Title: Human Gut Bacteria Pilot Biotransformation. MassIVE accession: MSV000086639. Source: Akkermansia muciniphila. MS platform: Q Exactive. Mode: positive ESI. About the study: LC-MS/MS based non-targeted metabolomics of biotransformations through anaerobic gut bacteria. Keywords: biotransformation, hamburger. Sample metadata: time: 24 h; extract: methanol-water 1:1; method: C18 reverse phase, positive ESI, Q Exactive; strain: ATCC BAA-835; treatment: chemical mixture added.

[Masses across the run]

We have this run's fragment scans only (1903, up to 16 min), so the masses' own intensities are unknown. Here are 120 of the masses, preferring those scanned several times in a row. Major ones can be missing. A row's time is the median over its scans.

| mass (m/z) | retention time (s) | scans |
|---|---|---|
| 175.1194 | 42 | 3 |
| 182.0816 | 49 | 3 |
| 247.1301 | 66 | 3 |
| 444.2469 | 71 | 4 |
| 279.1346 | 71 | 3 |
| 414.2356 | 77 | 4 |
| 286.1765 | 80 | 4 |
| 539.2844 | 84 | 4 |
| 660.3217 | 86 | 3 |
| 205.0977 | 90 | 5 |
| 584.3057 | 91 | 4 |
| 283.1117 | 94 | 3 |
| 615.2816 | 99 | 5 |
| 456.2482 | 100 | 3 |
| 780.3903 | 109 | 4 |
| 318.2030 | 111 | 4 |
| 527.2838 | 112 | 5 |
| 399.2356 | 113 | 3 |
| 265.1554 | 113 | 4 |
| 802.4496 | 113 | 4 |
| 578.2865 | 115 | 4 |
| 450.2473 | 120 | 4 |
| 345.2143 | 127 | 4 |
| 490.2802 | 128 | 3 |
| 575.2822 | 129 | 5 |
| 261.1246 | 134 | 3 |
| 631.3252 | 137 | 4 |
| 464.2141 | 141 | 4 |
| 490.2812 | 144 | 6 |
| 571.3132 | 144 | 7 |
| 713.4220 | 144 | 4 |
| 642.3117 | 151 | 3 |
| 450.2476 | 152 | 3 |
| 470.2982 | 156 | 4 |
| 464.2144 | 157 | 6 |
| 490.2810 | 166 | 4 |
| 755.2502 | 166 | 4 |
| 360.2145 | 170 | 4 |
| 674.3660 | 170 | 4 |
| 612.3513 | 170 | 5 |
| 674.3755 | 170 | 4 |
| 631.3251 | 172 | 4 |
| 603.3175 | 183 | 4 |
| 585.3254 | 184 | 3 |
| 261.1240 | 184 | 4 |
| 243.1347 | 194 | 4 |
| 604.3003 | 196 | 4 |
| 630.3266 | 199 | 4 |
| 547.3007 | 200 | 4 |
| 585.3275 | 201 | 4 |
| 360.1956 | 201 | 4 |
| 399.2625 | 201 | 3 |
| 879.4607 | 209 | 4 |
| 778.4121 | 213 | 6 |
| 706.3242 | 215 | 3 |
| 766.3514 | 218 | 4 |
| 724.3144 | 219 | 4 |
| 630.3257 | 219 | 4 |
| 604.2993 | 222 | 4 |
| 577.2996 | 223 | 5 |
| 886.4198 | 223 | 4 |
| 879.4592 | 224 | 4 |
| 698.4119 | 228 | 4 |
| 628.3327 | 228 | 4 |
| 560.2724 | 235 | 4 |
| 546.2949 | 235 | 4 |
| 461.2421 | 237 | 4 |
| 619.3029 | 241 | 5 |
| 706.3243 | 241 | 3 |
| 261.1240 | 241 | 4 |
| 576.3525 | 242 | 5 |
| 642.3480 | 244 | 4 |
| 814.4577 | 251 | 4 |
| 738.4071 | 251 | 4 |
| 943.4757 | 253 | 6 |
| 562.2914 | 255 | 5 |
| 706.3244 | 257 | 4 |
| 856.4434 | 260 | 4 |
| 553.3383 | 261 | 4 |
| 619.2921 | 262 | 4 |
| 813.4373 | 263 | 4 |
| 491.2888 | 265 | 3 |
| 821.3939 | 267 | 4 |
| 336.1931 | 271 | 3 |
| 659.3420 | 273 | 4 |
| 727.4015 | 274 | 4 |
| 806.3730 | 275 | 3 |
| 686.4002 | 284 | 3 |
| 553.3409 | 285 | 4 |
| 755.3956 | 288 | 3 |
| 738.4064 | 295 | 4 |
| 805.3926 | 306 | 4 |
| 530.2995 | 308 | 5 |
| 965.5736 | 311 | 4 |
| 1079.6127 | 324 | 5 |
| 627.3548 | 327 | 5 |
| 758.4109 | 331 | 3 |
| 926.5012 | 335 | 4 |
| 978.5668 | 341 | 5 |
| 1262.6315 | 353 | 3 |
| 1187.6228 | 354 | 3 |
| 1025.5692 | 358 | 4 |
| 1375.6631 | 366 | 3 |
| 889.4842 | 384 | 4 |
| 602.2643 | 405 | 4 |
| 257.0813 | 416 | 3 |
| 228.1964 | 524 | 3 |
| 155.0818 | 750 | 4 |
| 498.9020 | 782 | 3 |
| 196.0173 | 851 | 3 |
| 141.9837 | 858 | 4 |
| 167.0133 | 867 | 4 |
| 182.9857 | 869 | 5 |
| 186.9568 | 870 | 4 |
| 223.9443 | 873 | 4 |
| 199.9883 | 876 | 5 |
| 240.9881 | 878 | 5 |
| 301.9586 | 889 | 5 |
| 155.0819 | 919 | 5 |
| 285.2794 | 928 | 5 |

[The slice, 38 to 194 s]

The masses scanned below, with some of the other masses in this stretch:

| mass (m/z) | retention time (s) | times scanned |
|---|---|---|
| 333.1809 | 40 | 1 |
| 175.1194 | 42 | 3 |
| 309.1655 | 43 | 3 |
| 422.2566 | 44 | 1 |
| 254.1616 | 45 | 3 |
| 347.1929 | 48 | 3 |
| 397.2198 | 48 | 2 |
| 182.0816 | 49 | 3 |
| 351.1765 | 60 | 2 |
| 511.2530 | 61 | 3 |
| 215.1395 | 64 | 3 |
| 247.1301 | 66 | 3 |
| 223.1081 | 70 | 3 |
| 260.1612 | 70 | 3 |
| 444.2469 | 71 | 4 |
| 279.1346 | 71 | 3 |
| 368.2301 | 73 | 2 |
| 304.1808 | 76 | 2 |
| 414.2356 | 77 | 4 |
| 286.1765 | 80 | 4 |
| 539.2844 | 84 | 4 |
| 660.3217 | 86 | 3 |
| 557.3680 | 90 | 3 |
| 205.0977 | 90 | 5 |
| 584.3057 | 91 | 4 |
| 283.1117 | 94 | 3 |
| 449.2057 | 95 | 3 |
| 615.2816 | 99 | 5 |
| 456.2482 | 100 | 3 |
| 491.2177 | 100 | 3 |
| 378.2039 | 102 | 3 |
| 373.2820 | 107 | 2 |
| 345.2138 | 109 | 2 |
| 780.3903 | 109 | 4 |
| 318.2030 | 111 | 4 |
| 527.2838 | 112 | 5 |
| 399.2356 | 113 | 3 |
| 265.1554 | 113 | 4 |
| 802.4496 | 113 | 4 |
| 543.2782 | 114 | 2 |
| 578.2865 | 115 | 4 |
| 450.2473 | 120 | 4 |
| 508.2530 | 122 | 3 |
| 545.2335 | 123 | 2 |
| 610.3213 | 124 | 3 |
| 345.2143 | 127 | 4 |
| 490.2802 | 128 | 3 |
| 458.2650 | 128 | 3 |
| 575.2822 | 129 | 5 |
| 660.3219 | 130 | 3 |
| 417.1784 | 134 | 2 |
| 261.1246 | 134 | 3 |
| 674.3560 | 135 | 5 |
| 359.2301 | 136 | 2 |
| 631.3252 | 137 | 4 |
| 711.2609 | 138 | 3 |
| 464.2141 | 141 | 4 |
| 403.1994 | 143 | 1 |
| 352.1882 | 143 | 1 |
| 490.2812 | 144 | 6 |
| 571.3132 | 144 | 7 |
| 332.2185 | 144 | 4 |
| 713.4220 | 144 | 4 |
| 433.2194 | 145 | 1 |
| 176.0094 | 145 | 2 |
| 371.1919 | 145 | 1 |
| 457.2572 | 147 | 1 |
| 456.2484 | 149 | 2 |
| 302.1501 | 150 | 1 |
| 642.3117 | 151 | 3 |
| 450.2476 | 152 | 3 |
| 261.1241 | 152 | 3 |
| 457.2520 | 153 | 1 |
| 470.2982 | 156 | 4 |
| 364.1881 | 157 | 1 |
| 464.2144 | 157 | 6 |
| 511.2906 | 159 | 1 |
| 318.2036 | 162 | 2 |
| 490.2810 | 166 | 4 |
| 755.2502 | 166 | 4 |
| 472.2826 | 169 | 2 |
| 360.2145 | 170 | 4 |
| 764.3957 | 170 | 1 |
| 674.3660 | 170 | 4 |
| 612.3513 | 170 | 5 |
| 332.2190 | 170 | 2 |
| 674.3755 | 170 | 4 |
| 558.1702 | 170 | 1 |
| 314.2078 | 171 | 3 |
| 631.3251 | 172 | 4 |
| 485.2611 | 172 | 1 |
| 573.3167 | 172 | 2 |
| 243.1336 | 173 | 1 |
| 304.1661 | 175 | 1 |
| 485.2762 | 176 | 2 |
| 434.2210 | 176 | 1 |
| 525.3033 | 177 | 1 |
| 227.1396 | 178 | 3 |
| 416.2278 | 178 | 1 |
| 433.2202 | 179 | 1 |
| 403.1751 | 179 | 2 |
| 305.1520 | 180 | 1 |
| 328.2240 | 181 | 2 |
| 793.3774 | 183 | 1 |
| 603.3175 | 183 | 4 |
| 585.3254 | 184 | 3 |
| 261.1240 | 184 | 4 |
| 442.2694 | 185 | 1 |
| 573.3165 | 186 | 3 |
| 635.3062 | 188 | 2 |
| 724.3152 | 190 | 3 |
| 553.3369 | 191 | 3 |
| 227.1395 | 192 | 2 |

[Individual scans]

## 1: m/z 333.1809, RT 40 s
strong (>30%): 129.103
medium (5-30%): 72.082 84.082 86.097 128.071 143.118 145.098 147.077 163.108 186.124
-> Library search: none. Formula candidates: C18H25N2O4+ 0.08. Low-mass fragments fit 163.108 C6H15N2O3+, 147.077 C5H11N2O3+, 145.098 C6H13N2O2+, 143.118 C7H15N2O+, 129.103 C6H13N2O+, 128.071 C6H10NO2+, 86.097 C5H12N+, 84.082 C5H10N+, 72.082 C4H10N+.

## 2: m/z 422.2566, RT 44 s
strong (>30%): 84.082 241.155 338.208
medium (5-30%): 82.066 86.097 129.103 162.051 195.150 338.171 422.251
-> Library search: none. No formula scored well. Low-mass fragments fit 129.103 C6H13N2O+, 86.097 C5H12N+, 84.082 C5H10N+, 82.066 C5H8N+.

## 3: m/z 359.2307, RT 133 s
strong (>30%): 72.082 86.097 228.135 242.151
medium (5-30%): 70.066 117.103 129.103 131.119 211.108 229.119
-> Tentatively Leu-Gln-Val, CC(C)CC(N)C(=O)NC(CCC(N)=O)C(=O)NC(C(=O)O)C(C)C or a related isomer (C16H30N4O5, [M+H]+). Confidence 0.52.
Possible structures for C16H30N4O5 [M+H]+ (probability):
  Leu-Gln-Val, CC(C)CC(N)C(=O)NC(CCC(N)=O)C(=O)NC(C(=O)O)C(C)C, p=7%
  Val-Gln-Ile, CCC(C)C(NC(=O)C(CCC(N)=O)NC(=O)C(N)C(C)C)C(=O)O, p=5%
  Val-Gln-Leu, CC(C)CC(NC(=O)C(CCC(N)=O)NC(=O)C(N)C(C)C)C(=O)O, p=4%
  something else, p=84%
Peaks:
  242.151: C11H20N3O3+
  229.119: C10H17N2O4+
  228.135: C10H18N3O3+
  211.108: C10H15N2O3+
  131.119: C6H15N2O+
  129.103: C6H13N2O+
  117.103: C5H13N2O+
  86.097: C5H12N+
  72.082: C4H10N+
  70.066: C4H8N+

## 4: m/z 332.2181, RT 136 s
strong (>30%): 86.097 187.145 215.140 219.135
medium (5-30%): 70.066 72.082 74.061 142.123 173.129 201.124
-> Tentatively Ile-Thr-Val, CCC(C)C(N)C(=O)NC(C(=O)NC(C(=O)O)C(C)C)C(C)O or a related isomer (C15H29N3O5, [M+H]+). Confidence 0.52. Likely class: Polypeptides.
Possible structures for C15H29N3O5 [M+H]+ (probability):
  Ile-Thr-Val, CCC(C)C(N)C(=O)NC(C(=O)NC(C(=O)O)C(C)C)C(C)O, p=41%
  Leu-Thr-Val, CC(C)CC(N)C(=O)NC(C(=O)NC(C(=O)O)C(C)C)C(C)O, p=7%
  something else, p=52%
Peaks:
  219.135: C9H19N2O4+
  215.140: C10H19N2O3+
  201.124: C9H17N2O3+
  187.145: C9H19N2O2+
  173.129: C8H17N2O2+
  142.123: C8H16NO+
  86.097: C5H12N+
  74.061: C3H8NO+
  72.082: C4H10N+
  70.066: C4H8N+

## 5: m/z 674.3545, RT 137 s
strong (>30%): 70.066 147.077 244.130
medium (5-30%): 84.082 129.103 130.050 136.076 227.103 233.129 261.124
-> Tentatively CC(N)C(=O)NC(C(=O)N1CCCC1C(=O)NC(Cc1ccc(O)cc1)C(=O)N1CCCC1C(=O)NC(CCC(N)=O)C(=O)O)C(C)C or a related isomer (C32H47N7O9, [M+H]+). Confidence 0.56. Likely class: Carboxylic acids and derivatives.
Peaks:
  261.124: C14H17N2O3+
  244.130: C10H18N3O4+
  233.129: C13H17N2O2+
  227.103: C10H15N2O4+
  147.077: C5H11N2O3+
  136.076: C8H10NO+
  130.050: C5H8NO3+
  129.103: C6H13N2O+
  84.082: C5H10N+
  70.066: C4H8N+

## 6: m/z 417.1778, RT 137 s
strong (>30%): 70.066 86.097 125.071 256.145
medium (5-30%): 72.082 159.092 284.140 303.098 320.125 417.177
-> [M+H]+ of C20H24N4O6; probably O=C(O)CC(NC(=O)C(Cc1c[nH]c2ccccc12)NC(=O)C1CCCN1)C(=O)O or a near isomer. Confidence 0.73. Likely class: Peptidomimetics.
Peaks:
  417.177: C20H25N4O6+ precursor
  320.125: C15H18N3O5+ (loss of C5H7NO)
  303.098: C15H15N2O5+
  284.140: C16H18N3O2+
  256.145: C15H18N3O+
  159.092: C10H11N2+
  125.071: C6H9N2O+
  86.097: C5H12N+
  72.082: C4H10N+
  70.066: C4H8N+

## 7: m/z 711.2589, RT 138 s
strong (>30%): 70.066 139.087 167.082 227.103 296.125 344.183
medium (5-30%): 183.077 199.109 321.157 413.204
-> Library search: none. Formula candidates: C27H43N4O18+ 0.45. Low-mass fragments fit 167.082 C8H11N2O2+, 139.087 C7H11N2O+, 70.066 C4H8N+.

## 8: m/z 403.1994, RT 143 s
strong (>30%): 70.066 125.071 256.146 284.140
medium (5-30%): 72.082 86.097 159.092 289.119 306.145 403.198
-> [M+H]+ of C20H26N4O5; probably CC(O)C(NC(=O)C(Cc1c[nH]c2ccccc12)NC(=O)C1CCCN1)C(=O)O or a near isomer. Confidence 0.76. Likely class: Carboxylic acids and derivatives.
Peaks:
  403.198: C20H27N4O5+ precursor
  306.145: C15H20N3O4+ (loss of C5H7NO)
  289.119: C15H17N2O4+
  284.140: C16H18N3O2+
  256.146: C15H18N3O+
  159.092: C10H11N2+
  125.071: C6H9N2O+
  86.097: C5H12N+
  72.082: C4H10N+
  70.066: C4H8N+

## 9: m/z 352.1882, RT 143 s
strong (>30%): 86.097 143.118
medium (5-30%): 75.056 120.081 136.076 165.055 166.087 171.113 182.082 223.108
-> Tentatively Gly-Ile-Tyr, CCC(C)C(NC(=O)CN)C(=O)NC(Cc1ccc(O)cc1)C(=O)O or a related isomer (C17H25N3O5, [M+H]+). Confidence 0.52.
Possible structures for C17H25N3O5 [M+H]+ (probability):
  Gly-Ile-Tyr, CCC(C)C(NC(=O)CN)C(=O)NC(Cc1ccc(O)cc1)C(=O)O, p=11%
  Gly-Leu-Tyr, CC(C)CC(NC(=O)CN)C(=O)NC(Cc1ccc(O)cc1)C(=O)O, p=8%
  Leu-Gly-Tyr, CC(C)CC(N)C(=O)NCC(=O)NC(Cc1ccc(O)cc1)C(=O)O, p=6%
  Ile-Gly-Tyr, CCC(C)C(N)C(=O)NCC(=O)NC(Cc1ccc(O)cc1)C(=O)O, p=4%
  something else, p=71%
Peaks:
  223.108: C11H15N2O3+
  182.082: C9H12NO3+
  171.113: C8H15N2O2+
  166.087: C9H12NO2+
  165.055: C9H9O3+
  143.118: C7H15N2O+
  136.076: C8H10NO+
  120.081: C8H10N+
  86.097: C5H12N+
  75.056: C2H7N2O+

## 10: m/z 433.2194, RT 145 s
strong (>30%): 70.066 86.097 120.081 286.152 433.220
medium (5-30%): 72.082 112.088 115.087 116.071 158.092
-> Ion C20H29N6O5+, likely [M+H]+ of C20H28N6O5; structure open. Confidence 0.82.
Possible structures (probability):
  N=C(N)NCCCC(NC(=O)C1CCC(=O)N1)C(=O)NC(Cc1ccccc1)C(=O)O as [M+H]+ (in silico), p=16%
  Glu-Arg-Phe, NC(N)=NCCCC(NC(=O)C(N)CCC(=O)O)C(=O)NC(Cc1ccccc1)C(=O)O as [M+H-H2O]+, p=5%
  something else, p=79%
Peaks:
  433.220: C20H29N6O5+ precursor
  286.152: C11H20N5O4+
  158.092: C6H12N3O2+
  120.081: C8H10N+
  116.071: C5H10NO2+
  115.087: C5H11N2O+
  112.088: C5H10N3+
  86.097: C5H12N+
  72.082: C4H10N+
  70.066: C4H8N+

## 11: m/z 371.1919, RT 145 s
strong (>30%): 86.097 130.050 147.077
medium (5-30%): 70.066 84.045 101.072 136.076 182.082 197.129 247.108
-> Ion C16H27N4O6+, likely [M+H]+ of C16H26N4O6; structure open. Confidence 0.80. Likely class: Carboxylic acids and derivatives.
Possible structures for C16H26N4O6 [M+H]+ (probability):
  CC(C)CC(NC(=O)C1CCC(=O)N1)C(=O)NC(CCC(N)=O)C(=O)O (in silico), p=7%
  CCC(C)C(NC(=O)C1CCC(=O)N1)C(=O)NC(CCC(N)=O)C(=O)O (in silico), p=5%
  something else, p=88%
Peaks:
  247.108: C13H15N2O3+
  197.129: C10H17N2O2+
  182.082: C9H12NO3+
  147.077: C5H11N2O3+
  136.076: C8H10NO+
  130.050: C5H8NO3+
  101.072: C4H9N2O+
  86.097: C5H12N+
  84.045: C4H6NO+
  70.066: C4H8N+

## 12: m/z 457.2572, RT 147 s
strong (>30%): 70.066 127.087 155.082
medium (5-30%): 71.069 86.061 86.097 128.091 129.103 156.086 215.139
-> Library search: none. No formula scored well. Low-mass fragments fit 155.082 C7H11N2O2+, 129.103 C6H13N2O+, 127.087 C6H11N2O+, 86.097 C5H12N+, 86.061 C4H8NO+, 70.066 C4H8N+.

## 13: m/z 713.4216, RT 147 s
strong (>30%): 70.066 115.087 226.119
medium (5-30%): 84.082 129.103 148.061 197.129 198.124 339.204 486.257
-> Ion C32H57N8O10+, likely [M+H]+ of C32H56N8O10; structure open. Confidence 0.85. Likely class: Carboxylic acids and derivatives.
Peaks:
  486.257: C21H36N5O8+
  226.119: C10H16N3O3+
  198.124: C9H16N3O2+
  197.129: C10H17N2O2+
  148.061: C5H10NO4+
  129.103: C6H13N2O+
  115.087: C5H11N2O+
  84.082: C5H10N+
  70.066: C4H8N+

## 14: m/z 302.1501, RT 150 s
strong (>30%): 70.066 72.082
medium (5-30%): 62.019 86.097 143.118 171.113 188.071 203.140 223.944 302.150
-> [M+H]+ of C16H19N3O3; probably prolyltryptophan, O=C(O)C(Cc1c[nH]c2ccccc12)NC(=O)C1CCCN1 or a near isomer. Confidence 0.74. Likely class: Carboxylic acids and derivatives.
Peaks:
  302.150: C16H20N3O3+ precursor
  188.071: C11H10NO2+
  171.113: C8H15N2O2+
  143.118: C7H15N2O+
  86.097: C5H12N+
  72.082: C4H10N+
  70.066: C4H8N+

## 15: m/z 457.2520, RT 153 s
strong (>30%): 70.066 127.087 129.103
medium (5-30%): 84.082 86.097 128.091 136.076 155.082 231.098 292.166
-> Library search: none. No formula scored well. Low-mass fragments fit 155.082 C7H11N2O2+, 136.076 C8H10NO+, 129.103 C6H13N2O+, 127.087 C6H11N2O+, 86.097 C5H12N+, 84.082 C5H10N+.

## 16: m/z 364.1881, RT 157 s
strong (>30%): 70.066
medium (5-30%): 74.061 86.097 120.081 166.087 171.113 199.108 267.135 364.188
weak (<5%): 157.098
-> [M+H]+ of C18H25N3O5; probably Pro-Thr-Phe, CC(O)C(NC(=O)C1CCCN1)C(=O)NC(Cc1ccccc1)C(=O)O or a near isomer. Confidence 0.72.
Peaks:
  364.188: C18H26N3O5+ precursor
  267.135: C13H19N2O4+ (loss of C5H7NO)
  199.108: C9H15N2O3+
  171.113: C8H15N2O2+
  166.087: C9H12NO2+
  120.081: C8H10N+
  86.097: C5H12N+
  74.061: C3H8NO+
  70.066: C4H8N+

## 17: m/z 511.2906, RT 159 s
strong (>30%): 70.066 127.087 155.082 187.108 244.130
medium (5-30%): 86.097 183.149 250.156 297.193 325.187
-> Tentative composition C23H39N6O7+. Confidence 0.58.
Possible structures for C23H38N6O7 [M+H]+ (probability):
  CC(C)CC(NC(=O)C1CCCN1C(=O)CN)C(=O)NCC(=O)N1CCCC1C(=O)NC(C)C(=O)O (in silico), p=10%
  something else, p=90%
Peaks:
  325.187: C15H25N4O4+
  297.193: C14H25N4O3+
  250.156: C13H20N3O2+
  244.130: C10H18N3O4+
  187.108: C8H15N2O3+
  183.149: C10H19N2O+
  155.082: C7H11N2O2+
  127.087: C6H11N2O+
  86.097: C5H12N+
  70.066: C4H8N+

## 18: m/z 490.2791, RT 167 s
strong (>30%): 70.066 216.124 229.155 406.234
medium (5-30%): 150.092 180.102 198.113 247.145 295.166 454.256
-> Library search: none. No formula scored well. Low-mass fragments fit 150.092 C9H12NO+.

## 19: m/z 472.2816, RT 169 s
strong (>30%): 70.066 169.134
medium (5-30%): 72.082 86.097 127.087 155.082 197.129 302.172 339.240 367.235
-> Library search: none. No formula scored well. Low-mass fragments fit 169.134 C9H17N2O+, 155.082 C7H11N2O2+, 127.087 C6H11N2O+, 86.097 C5H12N+.

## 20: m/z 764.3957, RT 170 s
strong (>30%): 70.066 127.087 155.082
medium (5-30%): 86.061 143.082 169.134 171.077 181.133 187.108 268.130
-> Tentative composition C34H54N9O11+. Confidence 0.58.
Peaks:
  268.130: C12H18N3O4+
  187.108: C8H15N2O3+
  181.133: C10H17N2O+
  171.077: C7H11N2O3+
  169.134: C9H17N2O+
  155.082: C7H11N2O2+
  143.082: C6H11N2O2+
  127.087: C6H11N2O+
  86.061: C4H8NO+
  70.066: C4H8N+

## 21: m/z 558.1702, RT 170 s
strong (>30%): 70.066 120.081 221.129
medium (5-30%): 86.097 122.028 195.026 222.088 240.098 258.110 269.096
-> Ion C22H32N5O8S2+, likely [M+H]+ of C22H31N5O8S2; structure open. Confidence 0.78.
Possible structures for C22H31N5O8S2 [M+H]+ (probability):
  CC(O)C1NC(=O)C(CO)NC(=O)C(N)CSSCC(C(=O)O)NC(=O)C(Cc2ccccc2)NC1=O (in silico), p=10%
  something else, p=90%
Peaks:
  240.098: C10H14N3O4+
  222.088: C10H12N3O3+
  221.129: C12H17N2O2+
  122.028: C3H8NO2S+
  120.081: C8H10N+
  86.097: C5H12N+
  70.066: C4H8N+

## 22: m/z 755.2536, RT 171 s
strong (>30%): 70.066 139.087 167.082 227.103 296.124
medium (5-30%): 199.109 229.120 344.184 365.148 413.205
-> Tentative composition C27H44N6O17P+. Confidence 0.53.
Peaks:
  296.124: C13H18N3O5+
  199.109: C9H15N2O3+
  139.087: C7H11N2O+
  70.066: C4H8N+

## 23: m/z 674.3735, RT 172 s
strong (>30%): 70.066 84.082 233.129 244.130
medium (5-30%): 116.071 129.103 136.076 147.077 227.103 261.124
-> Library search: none. No formula scored well. Low-mass fragments fit 147.077 C5H11N2O3+, 136.076 C8H10NO+, 129.103 C6H13N2O+, 116.071 C5H10NO2+, 84.082 C5H10N+.

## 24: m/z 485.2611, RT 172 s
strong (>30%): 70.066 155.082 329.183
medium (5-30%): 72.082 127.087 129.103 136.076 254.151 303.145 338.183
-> Tentative composition C22H37N4O8+. Another ion of the same compound would help confirm this. Confidence 0.61.
Peaks:
  338.183: C14H28NO8+
  329.183: C14H25N4O5+
  303.145: C14H23O7+
  254.151: C12H20N3O3+
  155.082: C7H11N2O2+
  136.076: C8H10NO+
  129.103: C6H13N2O+
  127.087: C6H11N2O+
  72.082: C4H10N+
  70.066: C4H8N+

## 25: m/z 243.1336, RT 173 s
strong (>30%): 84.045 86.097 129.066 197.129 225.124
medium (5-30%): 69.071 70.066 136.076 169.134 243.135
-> Ion C11H19N2O4+, likely [M+H]+ of C11H18N2O4; structure open. Confidence 0.84. Likely class: Carboxylic acids and derivatives.
Possible structures for C11H18N2O4 [M+H]+ (probability):
  3-(5-butan-2-yl-3,6-dioxopiperazin-2-yl)propanoic acid, CCC(C)C1NC(=O)C(CCC(=O)O)NC1=O, p=7%
  PyroglutamylIsoleucine, CCC(C)C(NC(=O)C1CCC(=O)N1)C(=O)O, p=6%
  Pyroglutamylleucine, CC(C)CC(NC(=O)C1CCC(=O)N1)C(=O)O, p=5%
  something else, p=82%
Peaks:
  243.135: C11H19N2O4+ precursor
  225.124: C11H17N2O3+ (loss of H2O)
  197.129: C10H17N2O2+ (loss of CH2O2)
  169.134: C9H17N2O+ (loss of C2H2O3)
  136.076: C8H10NO+
  129.066: C5H9N2O2+
  86.097: C5H12N+
  84.045: C4H6NO+
  70.066: C4H8N+
  69.071: C5H9+

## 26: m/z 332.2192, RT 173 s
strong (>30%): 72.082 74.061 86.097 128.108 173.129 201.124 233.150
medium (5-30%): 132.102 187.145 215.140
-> Ion C15H30N3O5+, likely [M+H]+ of C15H29N3O5; structure open. Confidence 0.96.
Possible structures for C15H29N3O5 [M+H]+ (probability):
  Thr-Val-Leu, CC(C)CC(NC(=O)C(NC(=O)C(N)C(C)O)C(C)C)C(=O)O, p=20%
  Thr-Val-Ile, CCC(C)C(NC(=O)C(NC(=O)C(N)C(C)O)C(C)C)C(=O)O, p=14%
  something else, p=66%
Peaks:
  233.150: C10H21N2O4+ (loss of C5H9NO)
  215.140: C10H19N2O3+
  201.124: C9H17N2O3+
  187.145: C9H19N2O2+
  173.129: C8H17N2O2+
  132.102: C6H14NO2+
  128.108: C7H14NO+
  86.097: C5H12N+
  74.061: C3H8NO+
  72.082: C4H10N+

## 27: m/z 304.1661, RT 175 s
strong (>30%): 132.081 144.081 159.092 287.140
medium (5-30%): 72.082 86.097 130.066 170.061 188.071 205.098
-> [M+H]+ of C16H21N3O3; probably tryptophylvaline, CC(C)C(NC(=O)C(N)Cc1c[nH]c2ccccc12)C(=O)O or a near isomer. Confidence 0.74. Likely class: Carboxylic acids and derivatives.
Peaks:
  287.140: C16H19N2O3+ (loss of NH3)
  205.098: C11H13N2O2+ (loss of C5H9NO)
  188.071: C11H10NO2+
  170.061: C11H8NO+
  159.092: C10H11N2+
  144.081: C10H10N+
  132.081: C9H10N+
  130.066: C9H8N+
  86.097: C5H12N+
  72.082: C4H10N+

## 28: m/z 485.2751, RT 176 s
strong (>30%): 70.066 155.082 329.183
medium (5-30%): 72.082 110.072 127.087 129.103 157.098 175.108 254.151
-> Ion C21H37N6O7+, likely [M+H]+ of C21H36N6O7; structure open. A better scan would help confirm this. Confidence 0.71.
Peaks:
  329.183: C14H25N4O5+
  254.151: C12H20N3O3+
  175.108: C7H15N2O3+
  157.098: C7H13N2O2+
  155.082: C7H11N2O2+
  129.103: C6H13N2O+
  127.087: C6H11N2O+
  110.072: C5H8N3+
  72.082: C4H10N+
  70.066: C4H8N+

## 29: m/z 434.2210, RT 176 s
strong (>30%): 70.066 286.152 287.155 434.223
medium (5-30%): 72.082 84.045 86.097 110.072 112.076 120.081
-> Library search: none. No formula scored well. Low-mass fragments fit 120.081 C8H10N+, 112.076 C6H10NO+, 110.072 C5H8N3+, 86.097 C5H12N+, 84.045 C4H6NO+, 72.082 C4H10N+.

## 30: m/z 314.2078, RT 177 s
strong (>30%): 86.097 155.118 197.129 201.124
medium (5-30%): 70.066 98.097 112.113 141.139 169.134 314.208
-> Ion C15H28N3O4+, likely [M+H]+ of C15H27N3O4; structure open. Confidence 0.78. Likely class: Carboxylic acids and derivatives.
Peaks:
  314.208: C15H28N3O4+ precursor
  201.124: C9H17N2O3+
  197.129: C10H17N2O2+
  169.134: C9H17N2O+
  155.118: C8H15N2O+
  141.139: C8H17N2+
  112.113: C7H14N+
  98.097: C6H12N+
  86.097: C5H12N+
  70.066: C4H8N+

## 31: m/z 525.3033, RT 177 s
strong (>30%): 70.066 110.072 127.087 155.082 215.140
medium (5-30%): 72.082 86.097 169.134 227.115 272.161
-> Tentative composition C24H41N6O7+. Confidence 0.72.
Peaks:
  272.161: C12H22N3O4+
  227.115: C9H15N4O3+
  215.140: C10H19N2O3+
  169.134: C9H17N2O+
  155.082: C7H11N2O2+
  127.087: C6H11N2O+
  110.072: C5H8N3+
  86.097: C5H12N+
  72.082: C4H10N+
  70.066: C4H8N+

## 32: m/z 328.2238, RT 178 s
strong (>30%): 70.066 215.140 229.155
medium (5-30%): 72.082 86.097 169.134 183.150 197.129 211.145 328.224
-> Tentatively Diprotin B, CC(C)CC(NC(=O)C1CCCN1C(=O)C(N)C(C)C)C(=O)O or a related isomer (C16H29N3O4, [M+H]+). Confidence 0.52. Likely class: Carboxylic acids and derivatives.
Possible structures for C16H29N3O4 [M+H]+ (probability):
  Diprotin B, CC(C)CC(NC(=O)C1CCCN1C(=O)C(N)C(C)C)C(=O)O, p=30%
  CCC(C)C(NC(=O)C1CCCN1C(=O)C(N)C(C)C)C(=O)O, p=11%
  something else, p=59%
Peaks:
  328.224: C16H30N3O4+ precursor
  229.155: C11H21N2O3+ (loss of C5H9NO)
  215.140: C10H19N2O3+
  211.145: C11H19N2O2+
  197.129: C10H17N2O2+
  183.150: C10H19N2O+
  169.134: C9H17N2O+
  86.097: C5H12N+
  72.082: C4H10N+
  70.066: C4H8N+

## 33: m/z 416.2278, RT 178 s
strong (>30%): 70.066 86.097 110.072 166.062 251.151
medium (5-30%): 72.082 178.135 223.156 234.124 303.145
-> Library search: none. No formula scored well. Low-mass fragments fit 110.072 C5H8N3+, 86.097 C5H12N+, 72.082 C4H10N+.

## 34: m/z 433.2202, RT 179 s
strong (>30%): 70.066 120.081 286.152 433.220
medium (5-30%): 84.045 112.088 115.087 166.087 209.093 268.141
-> Ion C20H29N6O5+, likely [M+H]+ of C20H28N6O5; structure open. Confidence 0.85.
Possible structures (probability):
  N=C(N)NCCCC(NC(=O)C1CCC(=O)N1)C(=O)NC(Cc1ccccc1)C(=O)O as [M+H]+ (in silico), p=16%
  Glu-Arg-Phe, NC(N)=NCCCC(NC(=O)C(N)CCC(=O)O)C(=O)NC(Cc1ccccc1)C(=O)O as [M+H-H2O]+, p=5%
  something else, p=79%
Peaks:
  433.220: C20H29N6O5+ precursor
  286.152: C11H20N5O4+
  268.141: C11H18N5O3+
  209.093: C10H13N2O3+
  166.087: C9H12NO2+
  120.081: C8H10N+
  115.087: C5H11N2O+
  112.088: C5H10N3+
  84.045: C4H6NO+
  70.066: C4H8N+

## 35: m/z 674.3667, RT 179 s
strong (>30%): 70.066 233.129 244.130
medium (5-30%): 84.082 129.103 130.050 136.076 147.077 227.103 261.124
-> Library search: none. No formula scored well. Low-mass fragments fit 147.077 C5H11N2O3+, 136.076 C8H10NO+, 130.050 C5H8NO3+, 129.103 C6H13N2O+, 84.082 C5H10N+.

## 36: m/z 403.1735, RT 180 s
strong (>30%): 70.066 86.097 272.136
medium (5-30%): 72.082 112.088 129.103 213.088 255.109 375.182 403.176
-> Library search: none. No formula scored well. Low-mass fragments fit 129.103 C6H13N2O+, 112.088 C5H10N3+, 86.097 C5H12N+.

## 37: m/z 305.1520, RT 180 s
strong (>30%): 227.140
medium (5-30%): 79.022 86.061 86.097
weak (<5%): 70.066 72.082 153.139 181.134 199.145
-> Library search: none. No formula scored well. Low-mass fragments fit 86.097 C5H12N+, 86.061 C4H8NO+.

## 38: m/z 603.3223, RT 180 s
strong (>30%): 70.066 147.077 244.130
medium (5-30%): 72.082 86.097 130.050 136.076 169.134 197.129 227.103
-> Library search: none. No formula scored well. Low-mass fragments fit 169.134 C9H17N2O+, 147.077 C5H11N2O3+, 136.076 C8H10NO+, 130.050 C5H8NO3+, 86.097 C5H12N+, 72.082 C4H10N+.

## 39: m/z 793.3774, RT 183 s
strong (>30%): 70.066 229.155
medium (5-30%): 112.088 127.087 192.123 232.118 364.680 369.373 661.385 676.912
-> Tentative composition C32H57N8O13S+. Confidence 0.84.
Peaks:
  232.118: C10H18NO5+
  229.155: C11H21N2O3+
  192.123: C8H18NO4+
  127.087: C6H11N2O+
  112.088: C5H10N3+
  70.066: C4H8N+

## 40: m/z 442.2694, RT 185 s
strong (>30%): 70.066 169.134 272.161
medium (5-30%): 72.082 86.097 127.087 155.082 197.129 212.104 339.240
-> Tentatively CCC(C)C(N)C(=O)N1CCCC1C(=O)NCC(=O)NC(C(=O)NCC(=O)O)C(C)C or a related isomer (C20H35N5O6, [M+H]+). Confidence 0.51. Likely class: Polypeptides.
Peaks:
  339.240: C17H31N4O3+
  272.161: C12H22N3O4+
  212.104: C9H14N3O3+
  197.129: C10H17N2O2+
  169.134: C9H17N2O+
  155.082: C7H11N2O2+
  127.087: C6H11N2O+
  86.097: C5H12N+
  72.082: C4H10N+
  70.066: C4H8N+

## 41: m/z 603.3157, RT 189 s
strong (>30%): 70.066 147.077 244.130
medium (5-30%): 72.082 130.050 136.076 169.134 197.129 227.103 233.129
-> [M+H]+ of C29H42N6O8; probably CC(C)C(N)C(=O)N1CCCC1C(=O)NC(Cc1ccc(O)cc1)C(=O)N1CCCC1C(=O)NC(CCC(N)=O)C(=O)O or a near isomer. Confidence 0.79. Likely class: Polypeptides.
Peaks:
  244.130: C10H18N3O4+
  233.129: C13H17N2O2+
  227.103: C10H15N2O4+
  197.129: C10H17N2O2+
  169.134: C9H17N2O+
  147.077: C5H11N2O3+
  136.076: C8H10NO+
  130.050: C5H8NO3+
  72.082: C4H10N+
  70.066: C4H8N+

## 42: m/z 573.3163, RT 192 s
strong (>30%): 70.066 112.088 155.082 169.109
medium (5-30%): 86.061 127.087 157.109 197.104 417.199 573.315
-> Tentatively NC(N)=NCCCC(N)C(=O)NCC(=O)N1CCCC1C(=O)NC(Cc1ccccc1)C(=O)N1CCCC1C(=O)O or a related isomer (C27H40N8O6, [M+H]+). Confidence 0.52.
Possible structures for C27H40N8O6 [M+H]+ (probability):
  NC(N)=NCCCC(N)C(=O)NCC(=O)N1CCCC1C(=O)NC(Cc1ccccc1)C(=O)N1CCCC1C(=O)O, p=42%
  something else, p=58%
Peaks:
  573.315: C27H41N8O6+ precursor
  417.199: C18H25N8O4+
  197.104: C8H13N4O2+
  169.109: C7H13N4O+
  157.109: C6H13N4O+
  155.082: C7H11N2O2+
  127.087: C6H11N2O+
  112.088: C5H10N3+
  86.061: C4H8NO+
  70.066: C4H8N+

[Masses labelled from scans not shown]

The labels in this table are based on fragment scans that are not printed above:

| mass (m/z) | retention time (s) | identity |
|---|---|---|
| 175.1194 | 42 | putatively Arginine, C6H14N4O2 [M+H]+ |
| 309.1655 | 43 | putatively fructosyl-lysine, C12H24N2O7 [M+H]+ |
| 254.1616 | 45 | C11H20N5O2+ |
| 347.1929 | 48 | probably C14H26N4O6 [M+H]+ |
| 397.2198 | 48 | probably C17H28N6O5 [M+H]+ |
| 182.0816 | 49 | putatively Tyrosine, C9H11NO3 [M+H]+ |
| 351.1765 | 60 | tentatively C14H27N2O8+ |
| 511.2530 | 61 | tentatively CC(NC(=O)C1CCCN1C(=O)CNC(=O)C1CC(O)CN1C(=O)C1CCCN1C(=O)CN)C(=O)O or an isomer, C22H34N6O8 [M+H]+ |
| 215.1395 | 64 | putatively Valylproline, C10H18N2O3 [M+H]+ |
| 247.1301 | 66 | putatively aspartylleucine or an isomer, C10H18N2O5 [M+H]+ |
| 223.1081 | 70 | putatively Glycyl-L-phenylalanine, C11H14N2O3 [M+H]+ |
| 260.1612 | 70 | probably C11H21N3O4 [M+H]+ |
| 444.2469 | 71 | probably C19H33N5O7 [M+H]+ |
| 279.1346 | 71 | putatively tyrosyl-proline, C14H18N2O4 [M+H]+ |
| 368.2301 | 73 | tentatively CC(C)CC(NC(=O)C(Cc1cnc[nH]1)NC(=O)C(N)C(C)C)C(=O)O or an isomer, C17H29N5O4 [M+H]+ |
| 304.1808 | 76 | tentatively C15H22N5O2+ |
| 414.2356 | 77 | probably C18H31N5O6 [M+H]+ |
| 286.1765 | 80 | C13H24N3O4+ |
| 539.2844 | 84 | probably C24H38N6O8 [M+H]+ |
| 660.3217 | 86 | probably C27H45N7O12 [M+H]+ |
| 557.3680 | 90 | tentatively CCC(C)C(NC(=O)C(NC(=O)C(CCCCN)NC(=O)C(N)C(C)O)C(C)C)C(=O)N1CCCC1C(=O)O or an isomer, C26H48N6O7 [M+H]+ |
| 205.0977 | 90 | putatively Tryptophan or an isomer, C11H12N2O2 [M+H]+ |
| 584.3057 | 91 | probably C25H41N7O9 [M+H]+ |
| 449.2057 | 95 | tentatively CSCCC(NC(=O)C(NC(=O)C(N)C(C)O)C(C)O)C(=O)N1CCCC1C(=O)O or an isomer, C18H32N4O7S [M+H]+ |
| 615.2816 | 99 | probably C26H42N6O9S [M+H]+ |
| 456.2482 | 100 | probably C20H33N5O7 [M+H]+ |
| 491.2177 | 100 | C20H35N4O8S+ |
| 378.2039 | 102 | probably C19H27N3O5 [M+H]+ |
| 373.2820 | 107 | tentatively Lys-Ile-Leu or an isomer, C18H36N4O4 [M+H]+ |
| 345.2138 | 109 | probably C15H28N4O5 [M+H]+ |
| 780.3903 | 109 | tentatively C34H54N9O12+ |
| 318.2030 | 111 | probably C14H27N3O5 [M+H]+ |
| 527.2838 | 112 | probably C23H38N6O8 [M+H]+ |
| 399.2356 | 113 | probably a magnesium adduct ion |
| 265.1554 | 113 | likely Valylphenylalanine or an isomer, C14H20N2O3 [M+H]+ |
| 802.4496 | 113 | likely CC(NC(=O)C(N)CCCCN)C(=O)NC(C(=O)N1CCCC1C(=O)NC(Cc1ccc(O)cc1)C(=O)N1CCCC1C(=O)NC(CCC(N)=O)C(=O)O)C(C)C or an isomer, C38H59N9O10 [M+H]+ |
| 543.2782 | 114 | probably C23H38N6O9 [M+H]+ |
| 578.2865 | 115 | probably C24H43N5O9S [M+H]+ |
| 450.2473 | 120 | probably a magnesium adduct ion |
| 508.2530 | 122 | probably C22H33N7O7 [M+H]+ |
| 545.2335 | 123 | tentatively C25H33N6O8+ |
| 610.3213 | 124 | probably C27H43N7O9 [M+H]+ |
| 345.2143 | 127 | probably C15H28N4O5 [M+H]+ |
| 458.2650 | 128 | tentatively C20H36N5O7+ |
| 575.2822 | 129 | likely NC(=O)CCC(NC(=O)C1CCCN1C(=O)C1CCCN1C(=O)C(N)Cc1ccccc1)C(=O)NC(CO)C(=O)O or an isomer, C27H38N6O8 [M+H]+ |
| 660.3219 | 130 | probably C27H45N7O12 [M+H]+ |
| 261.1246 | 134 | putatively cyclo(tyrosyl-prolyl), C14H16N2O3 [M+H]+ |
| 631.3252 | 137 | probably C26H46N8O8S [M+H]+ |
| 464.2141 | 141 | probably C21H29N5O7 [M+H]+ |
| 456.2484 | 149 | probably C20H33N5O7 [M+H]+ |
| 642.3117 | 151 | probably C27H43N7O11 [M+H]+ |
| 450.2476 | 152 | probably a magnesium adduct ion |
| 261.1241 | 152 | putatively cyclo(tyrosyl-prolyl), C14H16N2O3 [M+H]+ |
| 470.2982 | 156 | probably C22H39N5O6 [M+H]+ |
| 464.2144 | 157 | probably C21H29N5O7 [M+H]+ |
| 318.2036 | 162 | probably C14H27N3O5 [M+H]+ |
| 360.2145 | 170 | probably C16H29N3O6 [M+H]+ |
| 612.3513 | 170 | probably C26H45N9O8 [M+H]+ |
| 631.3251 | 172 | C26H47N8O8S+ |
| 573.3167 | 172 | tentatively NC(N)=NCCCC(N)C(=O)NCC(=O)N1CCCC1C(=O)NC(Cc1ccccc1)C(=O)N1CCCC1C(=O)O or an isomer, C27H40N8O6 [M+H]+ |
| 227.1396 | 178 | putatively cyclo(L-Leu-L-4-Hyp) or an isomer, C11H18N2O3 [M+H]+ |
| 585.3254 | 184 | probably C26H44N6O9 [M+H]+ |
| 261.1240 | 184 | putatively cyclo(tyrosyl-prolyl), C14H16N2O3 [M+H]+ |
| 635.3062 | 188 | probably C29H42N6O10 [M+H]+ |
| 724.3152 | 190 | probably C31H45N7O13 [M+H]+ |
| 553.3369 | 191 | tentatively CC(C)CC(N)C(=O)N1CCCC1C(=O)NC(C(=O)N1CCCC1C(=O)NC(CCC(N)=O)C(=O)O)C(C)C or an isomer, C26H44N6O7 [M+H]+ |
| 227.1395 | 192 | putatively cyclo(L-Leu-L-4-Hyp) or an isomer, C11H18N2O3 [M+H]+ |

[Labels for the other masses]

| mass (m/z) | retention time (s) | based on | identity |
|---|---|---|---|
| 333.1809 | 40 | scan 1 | unknown |
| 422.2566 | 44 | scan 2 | unknown |
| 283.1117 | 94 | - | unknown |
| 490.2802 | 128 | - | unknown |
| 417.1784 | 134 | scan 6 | likely O=C(O)CC(NC(=O)C(Cc1c[nH]c2ccccc12)NC(=O)C1CCCN1)C(=O)O or an isomer, C20H24N4O6 [M+H]+ |
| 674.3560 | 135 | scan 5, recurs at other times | tentatively CC(N)C(=O)NC(C(=O)N1CCCC1C(=O)NC(Cc1ccc(O)cc1)C(=O)N1CCCC1C(=O)NC(CCC(N)=O)C(=O)O)C(C)C or an isomer, C32H47N7O9 [M+H]+ (perhaps background, or a peak's tail) |
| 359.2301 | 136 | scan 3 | tentatively Leu-Gln-Val or an isomer, C16H30N4O5 [M+H]+ |
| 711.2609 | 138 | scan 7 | unknown |
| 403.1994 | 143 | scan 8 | likely CC(O)C(NC(=O)C(Cc1c[nH]c2ccccc12)NC(=O)C1CCCN1)C(=O)O or an isomer, C20H26N4O5 [M+H]+ |
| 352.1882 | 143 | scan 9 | tentatively Gly-Ile-Tyr or an isomer, C17H25N3O5 [M+H]+ |
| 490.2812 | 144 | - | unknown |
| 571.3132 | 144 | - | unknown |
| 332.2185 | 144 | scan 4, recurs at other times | tentatively Ile-Thr-Val or an isomer, C15H29N3O5 [M+H]+ (perhaps background, or a peak's tail) |
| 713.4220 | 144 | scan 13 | probably C32H56N8O10 [M+H]+ |
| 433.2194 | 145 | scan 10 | probably C20H28N6O5 [M+H]+ |
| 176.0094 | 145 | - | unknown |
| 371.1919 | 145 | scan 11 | probably C16H26N4O6 [M+H]+ |
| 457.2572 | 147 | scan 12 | unknown |
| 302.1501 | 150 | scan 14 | likely prolyltryptophan or an isomer, C16H19N3O3 [M+H]+ |
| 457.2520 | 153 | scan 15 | unknown |
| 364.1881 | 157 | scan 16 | likely Pro-Thr-Phe or an isomer, C18H25N3O5 [M+H]+ |
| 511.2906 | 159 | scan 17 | tentatively C23H39N6O7+ |
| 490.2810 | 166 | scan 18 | unknown |
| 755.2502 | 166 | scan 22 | tentatively C27H44N6O17P+ |
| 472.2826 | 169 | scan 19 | unknown |
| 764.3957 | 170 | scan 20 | tentatively C34H54N9O11+ |
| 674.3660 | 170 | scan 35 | unknown |
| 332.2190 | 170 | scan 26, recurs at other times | probably C15H29N3O5 [M+H]+ (perhaps background, or a peak's tail) |
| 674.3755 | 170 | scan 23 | unknown |
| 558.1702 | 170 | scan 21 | probably C22H31N5O8S2 [M+H]+ |
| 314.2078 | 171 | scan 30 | probably C15H27N3O4 [M+H]+ |
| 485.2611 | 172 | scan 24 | tentatively C22H37N4O8+ |
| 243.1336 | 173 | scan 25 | probably C11H18N2O4 [M+H]+ |
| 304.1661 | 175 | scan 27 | likely tryptophylvaline or an isomer, C16H21N3O3 [M+H]+ |
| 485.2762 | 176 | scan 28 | probably C21H36N6O7 [M+H]+ |
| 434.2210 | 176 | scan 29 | unknown |
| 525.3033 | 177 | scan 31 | tentatively C24H41N6O7+ |
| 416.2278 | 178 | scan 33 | unknown |
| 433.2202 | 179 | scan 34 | probably C20H28N6O5 [M+H]+ |
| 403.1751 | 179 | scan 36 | unknown |
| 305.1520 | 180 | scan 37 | unknown |
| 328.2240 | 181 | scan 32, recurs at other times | tentatively Diprotin B or an isomer, C16H29N3O4 [M+H]+ (perhaps background, or a peak's tail) |
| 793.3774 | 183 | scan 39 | tentatively C32H57N8O13S+ |
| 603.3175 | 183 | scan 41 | likely CC(C)C(N)C(=O)N1CCCC1C(=O)NC(Cc1ccc(O)cc1)C(=O)N1CCCC1C(=O)NC(CCC(N)=O)C(=O)O or an isomer, C29H42N6O8 [M+H]+ |
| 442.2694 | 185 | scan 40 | tentatively CCC(C)C(N)C(=O)N1CCCC1C(=O)NCC(=O)NC(C(=O)NCC(=O)O)C(C)C or an isomer, C20H35N5O6 [M+H]+ |
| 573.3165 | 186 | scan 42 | tentatively NC(N)=NCCCC(N)C(=O)NCC(=O)N1CCCC1C(=O)NC(Cc1ccccc1)C(=O)N1CCCC1C(=O)O or an isomer, C27H40N8O6 [M+H]+ |